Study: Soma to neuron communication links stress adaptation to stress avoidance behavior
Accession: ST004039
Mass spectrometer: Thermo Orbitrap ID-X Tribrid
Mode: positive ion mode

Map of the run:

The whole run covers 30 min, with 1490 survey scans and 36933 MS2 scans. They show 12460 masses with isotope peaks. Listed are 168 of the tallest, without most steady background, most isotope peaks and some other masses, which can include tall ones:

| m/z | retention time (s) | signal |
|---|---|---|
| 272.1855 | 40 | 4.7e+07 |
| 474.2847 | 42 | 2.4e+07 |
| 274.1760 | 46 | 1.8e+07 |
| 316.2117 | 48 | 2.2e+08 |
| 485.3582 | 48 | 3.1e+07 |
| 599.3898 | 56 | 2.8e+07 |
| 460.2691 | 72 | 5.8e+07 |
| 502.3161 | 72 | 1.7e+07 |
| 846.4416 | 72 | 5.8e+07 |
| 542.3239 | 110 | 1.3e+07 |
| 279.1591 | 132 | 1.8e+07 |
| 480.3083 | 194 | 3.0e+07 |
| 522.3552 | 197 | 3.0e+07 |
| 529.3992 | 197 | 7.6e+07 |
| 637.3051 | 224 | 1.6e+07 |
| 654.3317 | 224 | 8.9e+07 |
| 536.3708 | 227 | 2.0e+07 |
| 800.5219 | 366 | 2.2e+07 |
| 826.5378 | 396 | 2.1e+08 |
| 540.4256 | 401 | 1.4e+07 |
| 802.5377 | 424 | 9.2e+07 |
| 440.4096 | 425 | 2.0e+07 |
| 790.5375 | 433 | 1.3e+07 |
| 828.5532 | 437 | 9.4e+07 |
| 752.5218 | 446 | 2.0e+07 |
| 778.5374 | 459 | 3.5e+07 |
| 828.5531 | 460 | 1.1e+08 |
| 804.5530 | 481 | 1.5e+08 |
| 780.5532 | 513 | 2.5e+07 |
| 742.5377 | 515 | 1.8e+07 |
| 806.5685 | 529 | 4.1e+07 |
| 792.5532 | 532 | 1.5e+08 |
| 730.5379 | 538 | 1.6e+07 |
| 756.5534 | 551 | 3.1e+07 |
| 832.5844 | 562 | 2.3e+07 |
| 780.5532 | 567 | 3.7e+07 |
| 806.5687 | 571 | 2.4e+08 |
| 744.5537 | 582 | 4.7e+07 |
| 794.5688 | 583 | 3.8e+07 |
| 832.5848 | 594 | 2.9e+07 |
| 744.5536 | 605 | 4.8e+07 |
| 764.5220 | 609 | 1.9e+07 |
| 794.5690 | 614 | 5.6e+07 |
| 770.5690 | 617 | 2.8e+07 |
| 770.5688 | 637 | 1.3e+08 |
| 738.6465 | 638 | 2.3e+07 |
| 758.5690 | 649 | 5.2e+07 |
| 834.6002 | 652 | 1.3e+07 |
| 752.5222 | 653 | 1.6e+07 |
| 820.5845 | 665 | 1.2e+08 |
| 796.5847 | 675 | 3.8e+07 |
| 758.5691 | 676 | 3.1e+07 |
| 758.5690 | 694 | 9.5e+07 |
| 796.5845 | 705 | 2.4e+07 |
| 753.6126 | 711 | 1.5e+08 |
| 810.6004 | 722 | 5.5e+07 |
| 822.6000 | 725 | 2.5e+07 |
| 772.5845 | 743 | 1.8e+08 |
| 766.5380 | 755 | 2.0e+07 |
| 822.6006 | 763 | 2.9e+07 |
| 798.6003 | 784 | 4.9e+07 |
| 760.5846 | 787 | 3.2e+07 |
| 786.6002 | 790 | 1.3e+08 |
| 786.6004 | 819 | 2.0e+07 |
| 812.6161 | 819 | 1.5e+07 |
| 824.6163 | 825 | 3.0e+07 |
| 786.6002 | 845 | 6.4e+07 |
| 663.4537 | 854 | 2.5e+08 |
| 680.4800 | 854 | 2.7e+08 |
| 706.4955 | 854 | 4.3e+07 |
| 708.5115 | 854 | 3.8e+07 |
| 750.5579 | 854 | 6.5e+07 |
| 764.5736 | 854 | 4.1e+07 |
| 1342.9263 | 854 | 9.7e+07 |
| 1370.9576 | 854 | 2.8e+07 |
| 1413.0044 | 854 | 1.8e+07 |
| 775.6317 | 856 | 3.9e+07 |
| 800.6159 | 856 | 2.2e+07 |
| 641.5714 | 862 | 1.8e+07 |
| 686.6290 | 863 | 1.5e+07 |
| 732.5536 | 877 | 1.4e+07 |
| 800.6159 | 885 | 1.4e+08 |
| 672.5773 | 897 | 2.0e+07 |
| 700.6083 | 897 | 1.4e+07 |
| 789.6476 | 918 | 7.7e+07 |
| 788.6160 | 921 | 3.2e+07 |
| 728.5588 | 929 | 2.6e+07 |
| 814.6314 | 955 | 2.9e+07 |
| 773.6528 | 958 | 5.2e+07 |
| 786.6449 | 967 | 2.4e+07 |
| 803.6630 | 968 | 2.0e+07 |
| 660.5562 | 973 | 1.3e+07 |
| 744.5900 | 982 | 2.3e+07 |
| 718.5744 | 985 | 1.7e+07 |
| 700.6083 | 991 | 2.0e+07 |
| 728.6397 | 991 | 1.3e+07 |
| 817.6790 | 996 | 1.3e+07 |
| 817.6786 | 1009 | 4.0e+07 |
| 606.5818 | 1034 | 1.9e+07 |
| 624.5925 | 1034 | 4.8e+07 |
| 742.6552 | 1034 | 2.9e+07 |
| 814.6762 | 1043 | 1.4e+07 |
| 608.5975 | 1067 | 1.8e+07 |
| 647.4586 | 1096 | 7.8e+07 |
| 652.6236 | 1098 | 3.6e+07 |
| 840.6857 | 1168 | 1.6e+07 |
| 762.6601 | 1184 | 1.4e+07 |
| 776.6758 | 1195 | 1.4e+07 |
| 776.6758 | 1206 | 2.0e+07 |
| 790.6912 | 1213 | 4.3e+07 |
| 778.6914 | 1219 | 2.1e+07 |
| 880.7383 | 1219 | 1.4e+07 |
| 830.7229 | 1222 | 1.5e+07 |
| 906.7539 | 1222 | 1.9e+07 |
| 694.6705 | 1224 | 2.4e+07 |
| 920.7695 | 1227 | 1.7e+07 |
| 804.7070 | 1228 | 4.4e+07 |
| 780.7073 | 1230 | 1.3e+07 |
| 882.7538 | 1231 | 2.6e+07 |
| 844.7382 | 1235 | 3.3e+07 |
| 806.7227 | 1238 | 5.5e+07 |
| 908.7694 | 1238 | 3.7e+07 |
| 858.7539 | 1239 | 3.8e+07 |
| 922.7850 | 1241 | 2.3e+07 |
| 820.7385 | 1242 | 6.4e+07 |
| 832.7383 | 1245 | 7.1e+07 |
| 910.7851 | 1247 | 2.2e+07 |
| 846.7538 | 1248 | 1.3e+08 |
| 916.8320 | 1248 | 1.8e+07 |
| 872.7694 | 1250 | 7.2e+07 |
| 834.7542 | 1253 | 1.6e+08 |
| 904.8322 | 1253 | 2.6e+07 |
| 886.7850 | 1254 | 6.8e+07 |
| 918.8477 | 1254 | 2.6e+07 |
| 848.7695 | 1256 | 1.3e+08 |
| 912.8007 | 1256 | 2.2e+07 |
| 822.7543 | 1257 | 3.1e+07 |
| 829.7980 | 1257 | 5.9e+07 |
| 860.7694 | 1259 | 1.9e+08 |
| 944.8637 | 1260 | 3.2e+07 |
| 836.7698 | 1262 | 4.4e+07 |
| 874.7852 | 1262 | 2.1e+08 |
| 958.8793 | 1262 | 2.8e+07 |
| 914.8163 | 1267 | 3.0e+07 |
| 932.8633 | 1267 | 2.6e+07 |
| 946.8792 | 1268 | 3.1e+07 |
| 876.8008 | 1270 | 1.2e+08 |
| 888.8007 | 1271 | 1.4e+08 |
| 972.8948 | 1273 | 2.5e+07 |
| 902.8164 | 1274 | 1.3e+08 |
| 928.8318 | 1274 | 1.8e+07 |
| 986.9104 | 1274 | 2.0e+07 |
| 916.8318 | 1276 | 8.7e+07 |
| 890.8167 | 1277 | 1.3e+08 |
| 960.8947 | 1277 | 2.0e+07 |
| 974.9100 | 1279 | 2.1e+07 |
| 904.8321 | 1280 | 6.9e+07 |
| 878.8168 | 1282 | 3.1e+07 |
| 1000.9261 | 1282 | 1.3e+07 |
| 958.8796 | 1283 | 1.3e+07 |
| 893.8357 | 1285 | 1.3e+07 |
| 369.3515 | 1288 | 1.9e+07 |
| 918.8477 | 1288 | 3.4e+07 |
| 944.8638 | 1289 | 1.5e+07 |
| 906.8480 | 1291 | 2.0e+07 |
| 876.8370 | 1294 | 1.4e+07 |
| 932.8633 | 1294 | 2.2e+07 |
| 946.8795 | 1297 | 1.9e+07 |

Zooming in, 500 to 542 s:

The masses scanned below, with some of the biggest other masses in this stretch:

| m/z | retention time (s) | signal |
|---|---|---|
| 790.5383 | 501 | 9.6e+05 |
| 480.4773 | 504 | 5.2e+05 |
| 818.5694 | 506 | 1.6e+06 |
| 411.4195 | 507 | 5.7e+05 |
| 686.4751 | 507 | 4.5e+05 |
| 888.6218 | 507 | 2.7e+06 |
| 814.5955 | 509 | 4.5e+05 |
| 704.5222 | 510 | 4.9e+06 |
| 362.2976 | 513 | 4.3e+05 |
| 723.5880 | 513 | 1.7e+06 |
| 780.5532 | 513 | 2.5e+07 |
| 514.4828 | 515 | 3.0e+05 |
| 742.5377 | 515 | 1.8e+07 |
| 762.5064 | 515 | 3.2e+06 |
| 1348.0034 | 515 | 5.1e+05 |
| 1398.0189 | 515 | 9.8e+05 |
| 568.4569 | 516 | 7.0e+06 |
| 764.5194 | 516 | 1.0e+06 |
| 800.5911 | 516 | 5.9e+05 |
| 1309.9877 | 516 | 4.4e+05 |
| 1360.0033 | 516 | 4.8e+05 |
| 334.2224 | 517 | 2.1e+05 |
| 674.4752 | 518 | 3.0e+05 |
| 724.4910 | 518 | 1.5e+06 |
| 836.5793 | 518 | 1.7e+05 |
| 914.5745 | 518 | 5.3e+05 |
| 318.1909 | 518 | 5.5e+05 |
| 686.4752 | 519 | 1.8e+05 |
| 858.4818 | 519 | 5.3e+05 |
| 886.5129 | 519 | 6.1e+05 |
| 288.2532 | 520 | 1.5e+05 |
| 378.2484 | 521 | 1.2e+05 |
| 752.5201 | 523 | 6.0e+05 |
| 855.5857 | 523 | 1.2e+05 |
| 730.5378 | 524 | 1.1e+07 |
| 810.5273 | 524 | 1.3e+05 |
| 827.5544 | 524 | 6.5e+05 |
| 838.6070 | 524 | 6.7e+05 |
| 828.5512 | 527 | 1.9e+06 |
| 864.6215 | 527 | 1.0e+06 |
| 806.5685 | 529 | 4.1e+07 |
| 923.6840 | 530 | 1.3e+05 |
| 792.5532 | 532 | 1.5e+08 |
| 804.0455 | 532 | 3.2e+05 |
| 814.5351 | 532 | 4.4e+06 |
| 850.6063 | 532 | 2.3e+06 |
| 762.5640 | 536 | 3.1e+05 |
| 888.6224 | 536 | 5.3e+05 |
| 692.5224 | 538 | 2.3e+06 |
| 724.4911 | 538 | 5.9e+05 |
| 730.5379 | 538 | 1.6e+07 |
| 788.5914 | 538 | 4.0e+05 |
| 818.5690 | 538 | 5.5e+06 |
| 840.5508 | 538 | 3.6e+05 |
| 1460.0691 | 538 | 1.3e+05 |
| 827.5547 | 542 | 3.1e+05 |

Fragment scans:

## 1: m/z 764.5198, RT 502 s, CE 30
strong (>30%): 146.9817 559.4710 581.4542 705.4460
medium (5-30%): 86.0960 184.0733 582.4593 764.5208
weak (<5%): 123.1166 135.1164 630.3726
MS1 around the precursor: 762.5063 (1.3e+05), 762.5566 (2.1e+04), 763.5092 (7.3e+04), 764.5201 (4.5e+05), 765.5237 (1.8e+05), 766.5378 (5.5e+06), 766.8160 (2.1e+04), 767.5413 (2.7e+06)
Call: Ion C41H76NNaO8P+, likely [M+Na]+ of C41H76NO8P; structure open. Likely class: Glycerophospholipids.
Peak formulas, by exact mass: 86.0960 C5H12N+; 123.1166 C9H15+; 135.1164 C10H15+; 146.9817 C2H5NaO4P+; 559.4710 C36H63O4+; 705.4460 C38H67NaO8P+ (C3H9N lost); 764.5208 precursor

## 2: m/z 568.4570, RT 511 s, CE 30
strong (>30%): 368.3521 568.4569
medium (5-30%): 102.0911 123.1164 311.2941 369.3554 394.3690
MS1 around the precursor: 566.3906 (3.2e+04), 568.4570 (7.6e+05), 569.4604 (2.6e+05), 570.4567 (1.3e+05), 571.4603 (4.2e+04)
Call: Best ion formula, uncertain: C33H62NO6+.
Peak formulas, by exact mass: 102.0911 C5H12NO+; 123.1164 C9H15+; 311.2941 C20H39O2+; 368.3521 C23H46NO2+; 568.4569 precursor

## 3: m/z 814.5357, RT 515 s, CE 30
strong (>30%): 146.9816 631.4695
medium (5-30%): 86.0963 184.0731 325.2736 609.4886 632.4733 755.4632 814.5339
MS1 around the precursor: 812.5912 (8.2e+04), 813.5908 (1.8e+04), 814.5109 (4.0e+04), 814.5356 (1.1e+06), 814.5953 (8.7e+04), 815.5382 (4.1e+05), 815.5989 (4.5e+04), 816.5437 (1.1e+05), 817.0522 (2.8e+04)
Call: Ion C45H78NNaO8P+, likely [M+Na]+ of C45H78NO8P; structure open. Likely class: Glycerophospholipids.
Peak formulas, by exact mass: 86.0963 C5H12N+; 146.9816 C2H5NaO4P+; 325.2736 C20H37O3+; 755.4632 C42H69NaO8P+ (C3H9N lost); 814.5339 precursor

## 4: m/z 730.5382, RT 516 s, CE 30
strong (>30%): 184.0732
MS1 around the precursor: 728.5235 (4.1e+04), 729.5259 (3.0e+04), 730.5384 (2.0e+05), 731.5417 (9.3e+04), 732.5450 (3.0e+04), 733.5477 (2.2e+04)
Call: The ion is C40H77NO8P+. Likely class: Glycerophospholipids.
Peak formulas, by exact mass: 184.0732 C5H15NO4P+

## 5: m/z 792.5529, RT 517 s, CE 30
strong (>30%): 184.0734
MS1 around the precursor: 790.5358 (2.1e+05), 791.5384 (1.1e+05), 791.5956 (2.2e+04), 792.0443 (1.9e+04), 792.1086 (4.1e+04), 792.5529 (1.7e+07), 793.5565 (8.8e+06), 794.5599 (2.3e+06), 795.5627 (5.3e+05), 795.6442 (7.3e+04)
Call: Appears at about the same time as scan 3, and the two masses fit one molecule, C45H78NO8P, as [M+Na]+ there and [M+H]+ here. That would make the ion C45H79NO8P+.
Peak formulas, by exact mass: 184.0734 C5H15NO4P+

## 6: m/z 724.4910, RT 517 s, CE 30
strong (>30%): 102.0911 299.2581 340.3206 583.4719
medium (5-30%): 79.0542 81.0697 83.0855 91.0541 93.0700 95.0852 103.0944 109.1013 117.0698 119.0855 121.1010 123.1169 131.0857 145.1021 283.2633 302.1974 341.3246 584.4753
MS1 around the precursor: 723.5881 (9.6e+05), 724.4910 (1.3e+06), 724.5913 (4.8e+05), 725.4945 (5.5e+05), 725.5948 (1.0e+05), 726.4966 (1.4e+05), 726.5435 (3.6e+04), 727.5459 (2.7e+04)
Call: Lipid: PE 35:5 (C40H70NO8P, [M+H]+).
Peak formulas, by exact mass: 79.0542 C6H7+; 81.0697 C6H9+; 83.0855 C6H11+; 91.0541 C7H7+; 93.0700 C7H9+; 95.0852 C7H11+; 102.0911 C5H12NO+; 109.1013 C8H13+; 117.0698 C9H9+; 119.0855 C9H11+; 121.1010 C9H13+; 123.1169 C9H15+; 131.0857 C10H11+; 283.2633 C18H35O2+; 299.2581 C18H35O3+; 340.3206 C21H42NO2+; 583.4719 C38H63O4+

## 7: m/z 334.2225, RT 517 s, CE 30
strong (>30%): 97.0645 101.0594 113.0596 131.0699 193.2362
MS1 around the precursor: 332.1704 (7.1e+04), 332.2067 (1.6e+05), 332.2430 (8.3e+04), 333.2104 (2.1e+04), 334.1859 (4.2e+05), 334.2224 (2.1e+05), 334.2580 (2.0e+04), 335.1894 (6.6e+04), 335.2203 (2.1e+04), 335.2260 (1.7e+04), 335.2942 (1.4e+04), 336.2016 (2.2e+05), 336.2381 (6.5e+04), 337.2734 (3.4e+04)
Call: The ion is C16H32NO6+.
Peak formulas, by exact mass: 97.0645 C6H9O+; 101.0594 C5H9O2+; 113.0596 C6H9O2+; 131.0699 C6H11O3+

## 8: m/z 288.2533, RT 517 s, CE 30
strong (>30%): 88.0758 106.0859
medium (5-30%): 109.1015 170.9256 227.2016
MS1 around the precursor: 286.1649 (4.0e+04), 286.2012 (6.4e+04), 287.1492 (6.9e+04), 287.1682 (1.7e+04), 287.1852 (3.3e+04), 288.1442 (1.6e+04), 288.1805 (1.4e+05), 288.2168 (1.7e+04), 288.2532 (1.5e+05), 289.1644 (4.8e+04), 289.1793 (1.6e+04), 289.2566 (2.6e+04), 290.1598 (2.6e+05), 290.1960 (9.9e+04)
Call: [M+H]+ of C16H33NO3: Lauryl diethanolamide, CCCCCCCCCCCC(=O)N(CCO)CCO, or an isomer much like it. Likely class: Fatty Acyls.
Ranked candidates for C16H33NO3 [M+H]+: 16% Lauryl diethanolamide, CCCCCCCCCCCC(=O)N(CCO)CCO; 84% something else
Peak formulas, by exact mass: 88.0758 C4H10NO+; 106.0859 C4H12NO2+; 109.1015 C8H13+

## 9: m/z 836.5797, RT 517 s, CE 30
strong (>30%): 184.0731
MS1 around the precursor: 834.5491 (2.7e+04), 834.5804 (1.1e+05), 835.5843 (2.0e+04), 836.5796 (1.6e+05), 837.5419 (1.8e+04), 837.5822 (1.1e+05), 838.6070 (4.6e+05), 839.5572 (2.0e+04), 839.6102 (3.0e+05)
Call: Ion C47H83NO9P+, likely [M+H]+ of C47H82NO9P; structure open. Likely class: Glycerophospholipids.
Peak formulas, by exact mass: 184.0731 C5H15NO4P+

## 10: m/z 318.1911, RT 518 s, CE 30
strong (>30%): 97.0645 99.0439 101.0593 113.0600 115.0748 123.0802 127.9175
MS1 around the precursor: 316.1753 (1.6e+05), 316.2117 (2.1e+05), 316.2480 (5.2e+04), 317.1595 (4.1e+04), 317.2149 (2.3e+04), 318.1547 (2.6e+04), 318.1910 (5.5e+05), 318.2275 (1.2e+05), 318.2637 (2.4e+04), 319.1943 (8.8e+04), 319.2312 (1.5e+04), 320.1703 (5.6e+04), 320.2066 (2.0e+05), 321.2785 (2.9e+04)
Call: Best ion formula, uncertain: C15H28NO6+.
Peak formulas, by exact mass: 97.0645 C6H9O+; 99.0439 C5H7O2+; 101.0593 C5H9O2+; 113.0600 C6H9O2+; 115.0748 C6H11O2+; 123.0802 C8H11O+

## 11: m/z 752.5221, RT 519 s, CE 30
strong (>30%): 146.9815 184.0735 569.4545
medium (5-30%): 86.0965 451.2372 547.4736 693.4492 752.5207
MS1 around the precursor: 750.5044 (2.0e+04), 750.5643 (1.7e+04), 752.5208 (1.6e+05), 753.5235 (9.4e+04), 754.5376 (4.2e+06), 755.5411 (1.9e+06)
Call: Ion C40H76NNaO8P+, likely [M+Na]+ of C40H76NO8P; structure open. Likely class: Glycerophospholipids.
Peak formulas, by exact mass: 86.0965 C5H12N+; 146.9815 C2H5NaO4P+; 547.4736 C38H61NO+•; 752.5207 precursor

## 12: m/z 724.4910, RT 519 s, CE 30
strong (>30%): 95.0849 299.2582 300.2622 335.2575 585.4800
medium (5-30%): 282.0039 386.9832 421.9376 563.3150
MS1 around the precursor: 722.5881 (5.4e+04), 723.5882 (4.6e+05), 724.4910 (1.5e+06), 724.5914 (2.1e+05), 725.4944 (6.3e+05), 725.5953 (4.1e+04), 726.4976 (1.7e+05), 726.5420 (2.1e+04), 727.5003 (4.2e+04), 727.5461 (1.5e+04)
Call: The ion is C40H71NO8P+. Likely class: Glycerophospholipids.
Peak formulas, by exact mass: 95.0849 C7H11+; 299.2582 C18H35O3+; 335.2575 C21H35O3+

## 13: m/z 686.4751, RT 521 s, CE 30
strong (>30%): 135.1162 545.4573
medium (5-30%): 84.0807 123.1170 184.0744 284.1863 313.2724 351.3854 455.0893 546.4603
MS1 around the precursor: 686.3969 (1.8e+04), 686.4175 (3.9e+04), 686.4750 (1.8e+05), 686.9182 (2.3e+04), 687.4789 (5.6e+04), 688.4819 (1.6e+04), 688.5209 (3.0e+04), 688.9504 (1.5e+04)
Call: The ion is C37H69NO8P+. Likely class: Glycerophospholipids.
Peak formulas, by exact mass: 84.0807 C5H10N+; 123.1170 C9H15+; 135.1162 C10H15+; 313.2724 C19H37O3+

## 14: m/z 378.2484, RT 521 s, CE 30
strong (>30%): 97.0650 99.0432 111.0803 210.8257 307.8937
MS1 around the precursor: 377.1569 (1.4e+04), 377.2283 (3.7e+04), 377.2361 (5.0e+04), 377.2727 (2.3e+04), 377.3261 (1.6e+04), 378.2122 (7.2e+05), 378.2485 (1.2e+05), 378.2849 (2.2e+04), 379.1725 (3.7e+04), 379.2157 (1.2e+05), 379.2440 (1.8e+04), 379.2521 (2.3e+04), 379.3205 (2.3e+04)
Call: The ion is C18H36NO7+.
Peak formulas, by exact mass: 97.0650 C6H9O+; 99.0432 C5H7O2+; 111.0803 C7H11O+

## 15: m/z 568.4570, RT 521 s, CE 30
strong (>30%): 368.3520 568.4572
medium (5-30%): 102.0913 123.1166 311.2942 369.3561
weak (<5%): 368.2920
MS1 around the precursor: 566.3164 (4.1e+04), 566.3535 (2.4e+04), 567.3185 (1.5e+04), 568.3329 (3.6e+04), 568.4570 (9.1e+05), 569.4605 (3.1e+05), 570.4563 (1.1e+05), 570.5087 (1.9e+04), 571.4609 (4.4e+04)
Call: Best ion formula, uncertain: C33H62NO6+.
Peak formulas, by exact mass: 102.0913 C5H12NO+; 123.1166 C9H15+; 311.2942 C20H39O2+; 368.3520 C23H46NO2+; 568.4572 precursor

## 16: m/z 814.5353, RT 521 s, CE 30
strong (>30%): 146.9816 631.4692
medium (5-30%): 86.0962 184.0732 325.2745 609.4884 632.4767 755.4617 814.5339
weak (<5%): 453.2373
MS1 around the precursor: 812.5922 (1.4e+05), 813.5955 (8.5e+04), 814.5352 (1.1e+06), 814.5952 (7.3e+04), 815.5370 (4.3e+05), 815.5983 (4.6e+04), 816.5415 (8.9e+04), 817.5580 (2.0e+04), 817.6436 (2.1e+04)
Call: Ion C45H78NNaO8P+, likely [M+Na]+ of C45H78NO8P; structure open. Likely class: Glycerophospholipids.
Peak formulas, by exact mass: 86.0962 C5H12N+; 146.9816 C2H5NaO4P+; 453.2373 C22H39NaO6P+; 609.4884 C40H65O4+; 632.4767 C36H68NNaO4P+; 755.4617 C42H69NaO8P+ (C3H9N lost); 814.5339 precursor

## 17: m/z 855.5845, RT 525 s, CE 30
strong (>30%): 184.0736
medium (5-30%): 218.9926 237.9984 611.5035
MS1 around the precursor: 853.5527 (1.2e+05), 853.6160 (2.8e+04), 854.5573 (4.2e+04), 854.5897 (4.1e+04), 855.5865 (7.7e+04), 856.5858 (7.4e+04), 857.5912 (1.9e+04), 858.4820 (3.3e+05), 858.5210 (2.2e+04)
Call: Likely the lipid PC 38:6;O2 (C46H80NO10P, [M+NH4]+).
Peak formulas, by exact mass: 184.0736 C5H15NO4P+; 611.5035 C40H67O4+

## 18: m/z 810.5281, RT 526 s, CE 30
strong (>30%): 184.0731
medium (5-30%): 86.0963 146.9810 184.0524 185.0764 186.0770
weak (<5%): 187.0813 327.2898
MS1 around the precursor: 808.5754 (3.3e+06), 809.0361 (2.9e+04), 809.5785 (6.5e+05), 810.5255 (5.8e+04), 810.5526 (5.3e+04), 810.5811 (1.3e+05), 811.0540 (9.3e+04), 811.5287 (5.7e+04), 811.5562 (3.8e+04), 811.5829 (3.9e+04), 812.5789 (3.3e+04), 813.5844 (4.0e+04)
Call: The ion is C44H77NO10P+. Likely class: Glycerophospholipids.
Ranked candidates: 10% CCCCCCCCCCCCCCCC(=O)OCC(COP(=O)([O-])OCC[N+](C)(C)C)OC(=O)CCCC=CCC1C=CC(=O)C1=CC1OC1CCCCC as [M+H]+; 9% CCCCCC(=O)C=CC=CCCCCCCCC(=O)OCC(COP(=O)(O)OCC[N+](C)(C)C)OC(=O)CCCCCCCCc1oc(CCC)c(C)c1C as [M+H]+; 7% CCC=CCC(O)C=CC=CCCCCCCCC(=O)OC(COC(=O)CCCCCCCCc1oc(CCC)c(C)c1C)COP(=O)(O)OCC[N+](C)(C)C as [M+H]+; 7% CCC=CCC=CC=CC(O)CCCCCCCC(=O)OC(COC(=O)CCCCCCCCc1oc(CCC)c(C)c1C)COP(=O)(O)OCC[N+](C)(C)C as [M+H]+; 7% CCCCCC=CC=CC(=O)CCCCCCCC(=O)OCC(COP(=O)(O)OCC[N+](C)(C)C)OC(=O)CCCCCCCCc1oc(CCC)c(C)c1C as [M+H]+; 60% something else
Peak formulas, by exact mass: 86.0963 C5H12N+; 184.0731 C5H15NO4P+; 327.2898 C20H39O3+

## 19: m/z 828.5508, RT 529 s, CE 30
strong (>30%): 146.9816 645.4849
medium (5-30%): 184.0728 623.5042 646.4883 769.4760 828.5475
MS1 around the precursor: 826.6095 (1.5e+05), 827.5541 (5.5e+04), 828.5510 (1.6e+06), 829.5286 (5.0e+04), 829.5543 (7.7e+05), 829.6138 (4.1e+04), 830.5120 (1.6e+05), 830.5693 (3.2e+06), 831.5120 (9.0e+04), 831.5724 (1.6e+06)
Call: Ion C46H80NNaO8P+, likely [M+Na]+ of C46H80NO8P; structure open. Likely class: Glycerophospholipids.
Peak formulas, by exact mass: 146.9816 C2H5NaO4P+; 623.5042 C41H67O4+; 769.4760 C43H71NaO8P+ (C3H9N lost); 828.5475 precursor

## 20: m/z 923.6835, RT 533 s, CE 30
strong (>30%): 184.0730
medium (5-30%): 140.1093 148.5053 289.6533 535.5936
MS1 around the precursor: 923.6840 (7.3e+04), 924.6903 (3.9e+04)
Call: Likely the lipid PC 44:6;O (C52H92NO9P, [M+NH4]+).
Peak formulas, by exact mass: 184.0730 C5H15NO4P+

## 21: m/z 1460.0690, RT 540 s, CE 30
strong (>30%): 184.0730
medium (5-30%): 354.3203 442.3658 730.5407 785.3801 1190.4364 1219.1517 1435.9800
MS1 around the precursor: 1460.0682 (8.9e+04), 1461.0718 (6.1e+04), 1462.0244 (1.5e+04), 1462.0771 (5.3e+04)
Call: Likely the lipid PC 32:2 (C40H76NO8P, [2M+H]+). This ion alone may not settle the call.
Peak formulas, by exact mass: 184.0730 C5H15NO4P+; 1219.1517 C77H152NO8+

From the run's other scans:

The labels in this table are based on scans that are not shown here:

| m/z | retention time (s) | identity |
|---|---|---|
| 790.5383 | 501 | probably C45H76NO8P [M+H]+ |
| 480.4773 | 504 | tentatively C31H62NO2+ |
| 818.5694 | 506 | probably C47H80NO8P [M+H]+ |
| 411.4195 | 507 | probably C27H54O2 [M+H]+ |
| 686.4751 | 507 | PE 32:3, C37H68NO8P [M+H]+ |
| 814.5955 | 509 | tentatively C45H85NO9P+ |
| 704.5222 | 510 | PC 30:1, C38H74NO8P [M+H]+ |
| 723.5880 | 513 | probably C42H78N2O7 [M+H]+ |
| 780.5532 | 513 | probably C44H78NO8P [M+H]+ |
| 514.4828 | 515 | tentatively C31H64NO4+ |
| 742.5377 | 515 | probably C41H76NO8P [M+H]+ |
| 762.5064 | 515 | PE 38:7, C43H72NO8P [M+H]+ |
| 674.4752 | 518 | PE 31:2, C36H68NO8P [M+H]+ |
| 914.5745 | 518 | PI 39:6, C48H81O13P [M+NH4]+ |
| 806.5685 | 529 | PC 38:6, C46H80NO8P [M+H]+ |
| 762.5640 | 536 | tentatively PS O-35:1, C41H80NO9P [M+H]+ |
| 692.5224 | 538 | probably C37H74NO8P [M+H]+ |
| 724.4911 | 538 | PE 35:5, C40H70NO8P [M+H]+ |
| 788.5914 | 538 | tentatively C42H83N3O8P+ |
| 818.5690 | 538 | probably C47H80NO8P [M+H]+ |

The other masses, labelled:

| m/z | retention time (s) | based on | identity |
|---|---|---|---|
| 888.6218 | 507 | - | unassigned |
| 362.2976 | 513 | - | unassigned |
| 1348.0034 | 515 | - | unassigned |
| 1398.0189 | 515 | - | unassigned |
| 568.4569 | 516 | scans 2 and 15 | tentatively C33H62NO6+ |
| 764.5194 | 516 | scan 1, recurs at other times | probably C41H76NO8P [M+Na]+ (perhaps background, or a peak's tail) |
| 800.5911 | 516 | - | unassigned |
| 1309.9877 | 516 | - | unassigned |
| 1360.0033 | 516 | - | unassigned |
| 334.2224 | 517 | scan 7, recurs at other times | C16H32NO6+ (perhaps background, or a peak's tail) |
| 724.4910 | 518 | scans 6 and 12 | PE 35:5, C40H70NO8P [M+H]+ |
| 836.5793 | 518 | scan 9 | probably C47H82NO9P [M+H]+ |
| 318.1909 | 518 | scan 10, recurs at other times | tentatively C15H28NO6+ (perhaps background, or a peak's tail) |
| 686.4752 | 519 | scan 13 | C37H69NO8P+ |
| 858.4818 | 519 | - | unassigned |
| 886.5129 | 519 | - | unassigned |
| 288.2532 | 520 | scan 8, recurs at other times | Lauryl diethanolamide or an isomer, C16H33NO3 [M+H]+, usually a lab contaminant (perhaps background, or a peak's tail) |
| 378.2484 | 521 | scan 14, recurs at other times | C18H36NO7+ (perhaps background, or a peak's tail) |
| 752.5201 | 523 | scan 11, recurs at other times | probably C40H76NO8P [M+Na]+ (perhaps background, or a peak's tail) |
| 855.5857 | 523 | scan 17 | likely PC 38:6;O2, C46H80NO10P [M+NH4]+ |
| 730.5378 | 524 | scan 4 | C40H77NO8P+ |
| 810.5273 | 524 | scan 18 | C44H77NO10P+ |
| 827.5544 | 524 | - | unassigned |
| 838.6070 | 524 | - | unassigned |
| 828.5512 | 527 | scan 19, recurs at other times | probably C46H80NO8P [M+Na]+ (perhaps background, or a peak's tail) |
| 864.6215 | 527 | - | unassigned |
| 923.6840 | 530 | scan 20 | likely PC 44:6;O, C52H92NO9P [M+NH4]+ |
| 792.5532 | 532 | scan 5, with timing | probably [M+H]+ of the molecule that gives 814.5351 (C45H78NO8P) |
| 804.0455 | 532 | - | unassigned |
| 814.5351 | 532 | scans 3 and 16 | probably C45H78NO8P [M+Na]+ |
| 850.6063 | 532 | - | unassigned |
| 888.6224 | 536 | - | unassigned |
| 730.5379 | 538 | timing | probably [M+H]+ of the molecule that gives 1460.0691 (likely PC 32:2) |
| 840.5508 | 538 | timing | probably [M+Na]+ of the molecule that gives 818.5690 (C47H80NO8P) |
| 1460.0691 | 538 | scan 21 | likely PC 32:2, C40H76NO8P [2M+H]+ |
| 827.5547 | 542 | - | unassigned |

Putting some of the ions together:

- At 532 s, 2 masses probably come from one molecule, C45H78NO8P: 814.5351 [M+Na]+ and 792.5532 [M+H]+.
- At 538 s, 2 masses probably come from one molecule, likely PC 32:2 (C40H76NO8P): 1460.0691 [2M+H]+ and 730.5379 [M+H]+.
- At 538 s, 2 masses probably come from one molecule, C47H80NO8P: 818.5690 [M+H]+ and 840.5508 [M+Na]+.